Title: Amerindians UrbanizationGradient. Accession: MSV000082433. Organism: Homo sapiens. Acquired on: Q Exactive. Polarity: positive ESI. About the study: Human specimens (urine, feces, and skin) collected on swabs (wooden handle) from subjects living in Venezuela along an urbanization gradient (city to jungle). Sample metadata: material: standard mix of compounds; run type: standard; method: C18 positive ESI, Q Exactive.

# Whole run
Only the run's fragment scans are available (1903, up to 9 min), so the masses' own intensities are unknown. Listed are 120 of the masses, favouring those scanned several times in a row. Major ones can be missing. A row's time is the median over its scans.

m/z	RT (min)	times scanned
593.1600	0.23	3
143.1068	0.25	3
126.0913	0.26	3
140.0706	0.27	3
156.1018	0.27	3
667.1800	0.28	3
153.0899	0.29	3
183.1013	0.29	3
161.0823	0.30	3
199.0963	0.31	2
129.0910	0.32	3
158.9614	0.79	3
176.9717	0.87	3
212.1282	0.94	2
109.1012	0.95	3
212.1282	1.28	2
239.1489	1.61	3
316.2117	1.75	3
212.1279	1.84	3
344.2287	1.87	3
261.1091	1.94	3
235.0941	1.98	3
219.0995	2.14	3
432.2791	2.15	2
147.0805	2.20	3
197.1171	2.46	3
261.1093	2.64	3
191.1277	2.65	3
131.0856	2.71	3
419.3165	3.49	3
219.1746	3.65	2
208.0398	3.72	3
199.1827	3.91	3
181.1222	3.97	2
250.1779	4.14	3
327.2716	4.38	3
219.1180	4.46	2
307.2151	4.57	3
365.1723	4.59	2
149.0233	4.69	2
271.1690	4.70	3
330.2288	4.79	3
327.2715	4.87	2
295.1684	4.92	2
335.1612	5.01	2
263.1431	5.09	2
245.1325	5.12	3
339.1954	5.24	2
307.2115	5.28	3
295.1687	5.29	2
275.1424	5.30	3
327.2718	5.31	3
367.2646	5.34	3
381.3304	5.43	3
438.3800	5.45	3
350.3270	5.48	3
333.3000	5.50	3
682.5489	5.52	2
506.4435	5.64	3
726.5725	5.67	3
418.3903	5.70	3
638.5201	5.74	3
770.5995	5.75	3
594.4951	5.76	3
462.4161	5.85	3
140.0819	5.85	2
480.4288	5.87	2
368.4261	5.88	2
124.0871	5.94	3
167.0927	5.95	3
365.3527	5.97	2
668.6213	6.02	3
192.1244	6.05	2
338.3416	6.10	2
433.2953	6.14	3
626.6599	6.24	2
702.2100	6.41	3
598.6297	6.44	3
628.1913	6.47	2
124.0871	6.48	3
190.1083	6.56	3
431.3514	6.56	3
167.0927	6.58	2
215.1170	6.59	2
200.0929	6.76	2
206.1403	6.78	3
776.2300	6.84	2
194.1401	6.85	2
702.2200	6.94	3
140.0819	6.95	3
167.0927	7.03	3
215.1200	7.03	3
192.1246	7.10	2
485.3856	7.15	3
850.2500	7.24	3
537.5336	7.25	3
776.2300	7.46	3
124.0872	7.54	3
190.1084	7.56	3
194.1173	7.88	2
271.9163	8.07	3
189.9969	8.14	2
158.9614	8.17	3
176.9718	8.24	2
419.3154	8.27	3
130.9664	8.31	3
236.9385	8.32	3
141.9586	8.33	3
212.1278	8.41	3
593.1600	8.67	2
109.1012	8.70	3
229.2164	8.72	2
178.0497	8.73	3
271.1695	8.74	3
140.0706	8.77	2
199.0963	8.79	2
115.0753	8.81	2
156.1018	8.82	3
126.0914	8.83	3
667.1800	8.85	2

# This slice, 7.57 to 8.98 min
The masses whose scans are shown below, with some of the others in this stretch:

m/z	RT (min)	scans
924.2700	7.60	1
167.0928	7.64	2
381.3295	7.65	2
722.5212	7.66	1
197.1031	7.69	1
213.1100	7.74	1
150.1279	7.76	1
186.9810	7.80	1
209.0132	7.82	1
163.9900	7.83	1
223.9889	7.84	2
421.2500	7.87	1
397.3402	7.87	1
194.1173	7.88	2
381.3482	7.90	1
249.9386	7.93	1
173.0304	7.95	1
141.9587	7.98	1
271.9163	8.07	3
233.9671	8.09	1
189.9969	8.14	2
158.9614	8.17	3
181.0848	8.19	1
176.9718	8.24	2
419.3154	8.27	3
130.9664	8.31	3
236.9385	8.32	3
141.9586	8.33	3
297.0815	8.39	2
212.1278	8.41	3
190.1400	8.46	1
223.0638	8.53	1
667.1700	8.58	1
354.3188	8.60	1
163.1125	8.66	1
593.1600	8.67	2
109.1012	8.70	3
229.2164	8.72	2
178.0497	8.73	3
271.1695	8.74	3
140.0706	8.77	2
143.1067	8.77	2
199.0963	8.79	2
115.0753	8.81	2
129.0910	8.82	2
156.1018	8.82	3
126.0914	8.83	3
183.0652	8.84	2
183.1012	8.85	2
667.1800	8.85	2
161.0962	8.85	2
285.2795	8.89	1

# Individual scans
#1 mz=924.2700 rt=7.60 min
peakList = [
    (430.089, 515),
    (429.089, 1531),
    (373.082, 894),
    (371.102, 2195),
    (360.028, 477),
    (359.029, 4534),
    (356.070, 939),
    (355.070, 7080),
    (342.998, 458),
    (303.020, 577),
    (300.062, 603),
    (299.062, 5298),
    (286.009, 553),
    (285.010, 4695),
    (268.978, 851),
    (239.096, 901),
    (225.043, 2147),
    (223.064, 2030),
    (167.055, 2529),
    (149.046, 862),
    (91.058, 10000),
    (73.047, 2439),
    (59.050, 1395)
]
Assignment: Likely siloxane background ion.

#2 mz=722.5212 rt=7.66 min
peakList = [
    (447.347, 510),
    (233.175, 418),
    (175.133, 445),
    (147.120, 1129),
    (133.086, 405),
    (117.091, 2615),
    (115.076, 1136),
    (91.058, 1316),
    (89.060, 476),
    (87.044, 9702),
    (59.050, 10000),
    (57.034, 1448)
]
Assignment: Small ions: 87.044 C4H7O2+, 59.050 C3H7O+, 57.034 C3H5O+.

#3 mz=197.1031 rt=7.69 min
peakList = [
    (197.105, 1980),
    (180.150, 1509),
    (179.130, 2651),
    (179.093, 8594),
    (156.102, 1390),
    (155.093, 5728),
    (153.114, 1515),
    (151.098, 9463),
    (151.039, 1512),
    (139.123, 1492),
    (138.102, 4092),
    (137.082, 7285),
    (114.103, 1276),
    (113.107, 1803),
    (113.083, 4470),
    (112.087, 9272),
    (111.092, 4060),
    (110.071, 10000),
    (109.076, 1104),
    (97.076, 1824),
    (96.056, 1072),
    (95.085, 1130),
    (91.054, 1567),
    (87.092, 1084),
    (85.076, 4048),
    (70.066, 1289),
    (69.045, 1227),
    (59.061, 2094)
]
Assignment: Tentative composition C8H13N4O2+.
Peak formulas, by exact mass:
- 59.061 C2H7N2+ (C6H6N2O2 lost)
- 69.045 C3H5N2+ (C5H8N2O2 lost)
- 70.066 C4H8N+ (C4H5N3O2 lost)
- 85.076 C4H9N2+ (C4H4N2O2 lost)
- 87.092 C4H11N2+ (C4H2N2O2 lost)
- 96.056 C4H6N3+ (C4H7NO2 lost)
- 97.076 C5H9N2+ (C3H4N2O2 lost)
- 109.076 C6H9N2+ (C2H4N2O2 lost)
- 110.071 C5H8N3+ (C3H5NO2 lost)
- 111.092 C6H11N2+ (C2H2N2O2 lost)
- 112.087 C5H10N3+ (C3H3NO2 lost)
- 113.083 C4H9N4+ (C4H4O2 lost)
- 113.107 C6H13N2+ (C2N2O2 lost)
- 114.103 C5H12N3+ (C3HNO2 lost)
- 137.082 C6H9N4+ (C2H4O2 lost)
- 138.102 C7H12N3+ (CHNO2 lost)
- 151.098 C7H11N4+ (CH2O2 lost)
- 153.114 C7H13N4+ (CO2 lost)
- 155.093 C6H11N4O+ (C2H2O lost)
- 179.093 C8H11N4O+ (H2O lost)
- 197.105 precursor

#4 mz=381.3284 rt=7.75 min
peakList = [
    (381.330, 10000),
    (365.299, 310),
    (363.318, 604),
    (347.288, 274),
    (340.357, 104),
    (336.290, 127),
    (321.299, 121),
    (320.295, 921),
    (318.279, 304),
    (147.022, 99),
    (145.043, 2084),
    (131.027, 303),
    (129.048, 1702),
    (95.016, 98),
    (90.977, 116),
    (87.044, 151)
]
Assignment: Neutral losses: H2O to 363.318. Small ions: 87.044 C4H7O2+.

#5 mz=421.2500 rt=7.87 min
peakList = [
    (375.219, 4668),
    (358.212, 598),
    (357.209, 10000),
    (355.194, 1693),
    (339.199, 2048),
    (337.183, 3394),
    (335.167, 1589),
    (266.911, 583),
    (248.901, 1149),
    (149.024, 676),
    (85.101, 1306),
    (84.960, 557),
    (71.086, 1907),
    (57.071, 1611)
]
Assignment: Ranked ion formulas (unconfirmed): C26H33N2O3+ 0.14. Small ions: 85.101 C6H13+, 71.086 C5H11+, 57.071 C4H9+.

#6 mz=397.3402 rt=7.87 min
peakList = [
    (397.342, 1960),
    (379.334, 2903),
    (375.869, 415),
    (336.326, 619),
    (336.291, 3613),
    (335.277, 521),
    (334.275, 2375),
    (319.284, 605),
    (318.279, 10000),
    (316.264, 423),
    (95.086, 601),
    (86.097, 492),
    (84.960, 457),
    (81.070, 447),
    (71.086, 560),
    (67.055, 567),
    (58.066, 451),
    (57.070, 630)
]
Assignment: Ranked ion formulas (unconfirmed): C23H45N2O3+ 0.24. Small ions: 95.086 C7H11+, 71.086 C5H11+, 67.055 C5H7+, 57.070 C4H9+.

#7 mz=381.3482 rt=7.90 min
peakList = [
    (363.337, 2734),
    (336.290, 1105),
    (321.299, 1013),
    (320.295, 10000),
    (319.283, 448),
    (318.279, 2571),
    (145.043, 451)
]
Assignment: Tentatively CCCCCC=CCC=CCCCCCCCC(=O)NCCC[N+](C)(C)[O-] or a related isomer (C23H44N2O2, [M+H]+).
Structure candidates for C23H44N2O2 [M+H]+, most likely first:
- CCCCCC=CCC=CCCCCCCCC(=O)NCCC[N+](C)(C)[O-]: 0.37
- none of these: 0.63
Peak formulas, by exact mass:
- 318.279 C21H36NO+
- 320.295 C21H38NO+ (C2H7NO lost)
- 336.290 C21H38NO2+ (C2H7N lost)
- 363.337 C23H43N2O+ (H2O lost)

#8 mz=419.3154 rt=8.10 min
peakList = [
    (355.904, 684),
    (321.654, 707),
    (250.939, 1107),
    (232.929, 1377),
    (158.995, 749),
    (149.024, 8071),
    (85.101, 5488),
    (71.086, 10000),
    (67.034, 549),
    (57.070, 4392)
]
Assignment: Likely formula C26H42O4 ([M+H]+, ion C26H43O4+). Likely class: Benzene and substituted derivatives.
Peak formulas, by exact mass:
- 57.070 C4H9+
- 71.086 C5H11+
- 85.101 C6H13+
- 149.024 C8H5O3+

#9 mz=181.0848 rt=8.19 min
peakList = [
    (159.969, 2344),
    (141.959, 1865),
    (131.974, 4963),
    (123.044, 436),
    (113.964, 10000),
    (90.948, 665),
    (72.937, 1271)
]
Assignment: Likely inorganic or metal-containing ion.

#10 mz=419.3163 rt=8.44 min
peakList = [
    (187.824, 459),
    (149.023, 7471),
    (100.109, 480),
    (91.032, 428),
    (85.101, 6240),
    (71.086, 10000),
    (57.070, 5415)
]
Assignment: Likely formula C26H42O4 ([M+H]+, ion C26H43O4+). Likely class: Benzene and substituted derivatives.
Peak formulas, by exact mass:
- 57.070 C4H9+
- 71.086 C5H11+
- 85.101 C6H13+
- 149.023 C8H5O3+

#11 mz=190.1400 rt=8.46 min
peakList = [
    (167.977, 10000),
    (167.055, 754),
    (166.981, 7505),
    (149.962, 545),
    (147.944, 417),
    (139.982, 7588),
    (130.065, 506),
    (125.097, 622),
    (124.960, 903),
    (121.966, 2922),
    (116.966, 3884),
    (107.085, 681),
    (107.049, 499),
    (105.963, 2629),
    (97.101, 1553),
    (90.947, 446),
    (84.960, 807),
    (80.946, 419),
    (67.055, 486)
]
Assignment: Not annotated.

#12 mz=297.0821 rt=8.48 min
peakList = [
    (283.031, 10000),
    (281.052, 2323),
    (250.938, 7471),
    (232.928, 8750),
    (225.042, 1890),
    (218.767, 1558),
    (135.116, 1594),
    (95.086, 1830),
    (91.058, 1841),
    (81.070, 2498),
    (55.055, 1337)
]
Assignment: Small ions: 95.086 C7H11+, 81.070 C6H9+, 55.055 C4H7+.

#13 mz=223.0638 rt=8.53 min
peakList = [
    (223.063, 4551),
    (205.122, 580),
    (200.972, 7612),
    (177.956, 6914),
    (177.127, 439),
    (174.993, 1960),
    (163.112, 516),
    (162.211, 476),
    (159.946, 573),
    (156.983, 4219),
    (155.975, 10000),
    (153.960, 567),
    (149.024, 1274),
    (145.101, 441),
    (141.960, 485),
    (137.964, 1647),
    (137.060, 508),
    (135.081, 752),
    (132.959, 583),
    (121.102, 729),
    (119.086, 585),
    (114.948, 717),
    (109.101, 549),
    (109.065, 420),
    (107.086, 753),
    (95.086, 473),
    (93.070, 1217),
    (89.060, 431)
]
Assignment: Small ions: 119.086 C9H11+, 107.086 C8H11+, 93.070 C7H9+.

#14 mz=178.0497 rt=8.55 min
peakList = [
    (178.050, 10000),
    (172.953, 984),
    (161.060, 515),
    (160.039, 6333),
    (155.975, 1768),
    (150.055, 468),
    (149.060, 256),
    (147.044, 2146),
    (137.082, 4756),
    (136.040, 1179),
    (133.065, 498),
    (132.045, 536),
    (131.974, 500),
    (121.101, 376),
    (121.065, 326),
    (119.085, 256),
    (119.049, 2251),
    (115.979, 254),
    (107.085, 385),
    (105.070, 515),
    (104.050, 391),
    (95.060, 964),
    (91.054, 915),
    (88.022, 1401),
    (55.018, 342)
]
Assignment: Ion formula C9H8NO3+; adduct and structure open.

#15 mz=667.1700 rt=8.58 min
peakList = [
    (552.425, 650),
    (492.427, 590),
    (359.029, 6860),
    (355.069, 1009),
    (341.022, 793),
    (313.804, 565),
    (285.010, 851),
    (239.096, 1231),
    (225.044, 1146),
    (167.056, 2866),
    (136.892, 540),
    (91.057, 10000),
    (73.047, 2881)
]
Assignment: Likely siloxane background ion.

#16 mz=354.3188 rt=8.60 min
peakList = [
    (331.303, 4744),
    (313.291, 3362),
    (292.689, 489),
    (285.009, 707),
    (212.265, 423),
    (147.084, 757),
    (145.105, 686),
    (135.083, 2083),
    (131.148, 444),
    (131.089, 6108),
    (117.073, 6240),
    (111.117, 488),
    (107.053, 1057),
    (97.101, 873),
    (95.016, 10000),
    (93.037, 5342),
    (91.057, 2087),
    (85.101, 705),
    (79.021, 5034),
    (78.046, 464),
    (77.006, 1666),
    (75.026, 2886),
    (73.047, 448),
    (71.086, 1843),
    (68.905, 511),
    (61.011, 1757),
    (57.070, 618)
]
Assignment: Small ions: 97.101 C7H13+, 85.101 C6H13+, 71.086 C5H11+, 57.070 C4H9+.

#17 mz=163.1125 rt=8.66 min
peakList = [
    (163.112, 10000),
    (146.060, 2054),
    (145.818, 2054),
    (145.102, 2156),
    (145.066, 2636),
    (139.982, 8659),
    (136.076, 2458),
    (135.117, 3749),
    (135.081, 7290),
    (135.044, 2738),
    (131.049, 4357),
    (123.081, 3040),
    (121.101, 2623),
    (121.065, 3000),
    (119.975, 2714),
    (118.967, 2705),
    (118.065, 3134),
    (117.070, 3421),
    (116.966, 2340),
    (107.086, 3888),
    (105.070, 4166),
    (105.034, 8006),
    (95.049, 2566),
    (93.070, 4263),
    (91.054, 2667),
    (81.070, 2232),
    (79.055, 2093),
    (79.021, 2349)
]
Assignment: Neutral losses: CO to 135.117, C2H4 to 135.081, C3H6 to 121.065, C2H6O to 117.070. Small ions: 145.102 C11H13+, 135.117 C10H15+, 121.101 C9H13+, 117.070 C9H9+, 107.086 C8H11+, 105.070 C8H9+, 93.070 C7H9+, 91.054 C7H7+, 81.070 C6H9+, 79.055 C6H7+.

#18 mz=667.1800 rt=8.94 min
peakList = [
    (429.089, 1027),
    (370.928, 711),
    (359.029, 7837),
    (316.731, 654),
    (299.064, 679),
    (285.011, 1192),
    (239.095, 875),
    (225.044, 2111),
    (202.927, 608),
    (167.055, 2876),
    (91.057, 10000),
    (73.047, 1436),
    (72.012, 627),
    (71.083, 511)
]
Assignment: Likely siloxane background ion.

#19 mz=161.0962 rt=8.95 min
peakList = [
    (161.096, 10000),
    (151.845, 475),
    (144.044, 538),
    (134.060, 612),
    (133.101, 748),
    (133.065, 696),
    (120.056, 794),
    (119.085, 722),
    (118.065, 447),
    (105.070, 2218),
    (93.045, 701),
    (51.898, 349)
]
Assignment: Tentative composition C11H13O+.
Structure candidates, most likely first:
- 2a-methyl-2,7b-dihydro-1H-cyclobuta[b][1]benzofuran, CC12CCC1c1ccccc1O2 as [M+H]+: 0.14
- 1,2,3,4a-tetrahydrobenzo[7]annulen-4-one, O=C1CCCC2=CC=CC=CC12 as [M+H]+: 0.06
- Loliolide, CC1(C)CC(O)CC2(C)OC(=O)C=C12 as [M+H-2H2O]+: 0.05
- none of these: 0.75
Peak formulas, by exact mass:
- 105.070 C8H9+ (C3H4O lost)
- 119.085 C9H11+ (C2H2O lost)
- 133.065 C9H9O+ (C2H4 lost)
- 133.101 C10H13+ (CO lost)
- 161.096 precursor

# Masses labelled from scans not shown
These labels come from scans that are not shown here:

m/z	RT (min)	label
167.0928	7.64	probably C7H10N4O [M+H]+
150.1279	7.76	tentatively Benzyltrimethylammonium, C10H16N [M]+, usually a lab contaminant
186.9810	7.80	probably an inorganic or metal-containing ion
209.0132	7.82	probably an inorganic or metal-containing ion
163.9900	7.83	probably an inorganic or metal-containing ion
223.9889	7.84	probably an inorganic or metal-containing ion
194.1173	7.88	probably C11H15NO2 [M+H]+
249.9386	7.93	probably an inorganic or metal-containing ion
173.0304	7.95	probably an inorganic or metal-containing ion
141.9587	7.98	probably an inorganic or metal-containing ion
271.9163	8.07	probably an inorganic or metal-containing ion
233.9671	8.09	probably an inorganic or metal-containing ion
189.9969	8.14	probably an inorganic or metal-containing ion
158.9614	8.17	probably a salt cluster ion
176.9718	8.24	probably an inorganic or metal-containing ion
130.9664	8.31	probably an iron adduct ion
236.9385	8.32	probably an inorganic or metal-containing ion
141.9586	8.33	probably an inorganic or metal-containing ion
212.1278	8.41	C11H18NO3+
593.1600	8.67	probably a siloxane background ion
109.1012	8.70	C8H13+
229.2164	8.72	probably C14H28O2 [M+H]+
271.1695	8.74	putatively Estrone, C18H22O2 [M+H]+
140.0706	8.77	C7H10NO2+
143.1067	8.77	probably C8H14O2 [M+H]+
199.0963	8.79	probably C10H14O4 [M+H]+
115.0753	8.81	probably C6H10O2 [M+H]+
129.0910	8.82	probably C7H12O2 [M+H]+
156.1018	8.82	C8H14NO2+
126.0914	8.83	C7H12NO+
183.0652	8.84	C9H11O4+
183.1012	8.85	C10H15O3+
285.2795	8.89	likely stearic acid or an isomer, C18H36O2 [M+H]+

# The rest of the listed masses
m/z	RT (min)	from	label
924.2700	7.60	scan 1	probably a siloxane background ion
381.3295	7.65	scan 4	not assigned
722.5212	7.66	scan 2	not assigned
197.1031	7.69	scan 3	tentatively C8H13N4O2+
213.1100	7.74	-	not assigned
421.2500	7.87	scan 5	not assigned
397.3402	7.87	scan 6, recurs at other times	not assigned (perhaps background, or a peak's tail)
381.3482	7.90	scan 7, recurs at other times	tentatively CCCCCC=CCC=CCCCCCCCC(=O)NCCC[N+](C)(C)[O-] or an isomer, C23H44N2O2 [M+H]+, usually a lab contaminant (perhaps background, or a peak's tail)
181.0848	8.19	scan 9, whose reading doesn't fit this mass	not assigned
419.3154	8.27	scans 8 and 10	probably C26H42O4 [M+H]+
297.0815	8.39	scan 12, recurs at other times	not assigned (perhaps background, or a peak's tail)
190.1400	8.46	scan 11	not assigned
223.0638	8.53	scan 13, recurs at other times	not assigned (perhaps background, or a peak's tail)
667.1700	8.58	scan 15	probably a siloxane background ion
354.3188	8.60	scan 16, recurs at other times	not assigned (perhaps background, or a peak's tail)
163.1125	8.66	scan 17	not assigned
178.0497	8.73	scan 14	probably C9H8NO3+
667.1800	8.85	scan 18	probably a siloxane background ion
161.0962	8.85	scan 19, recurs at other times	tentatively C11H13O+ (perhaps background, or a peak's tail)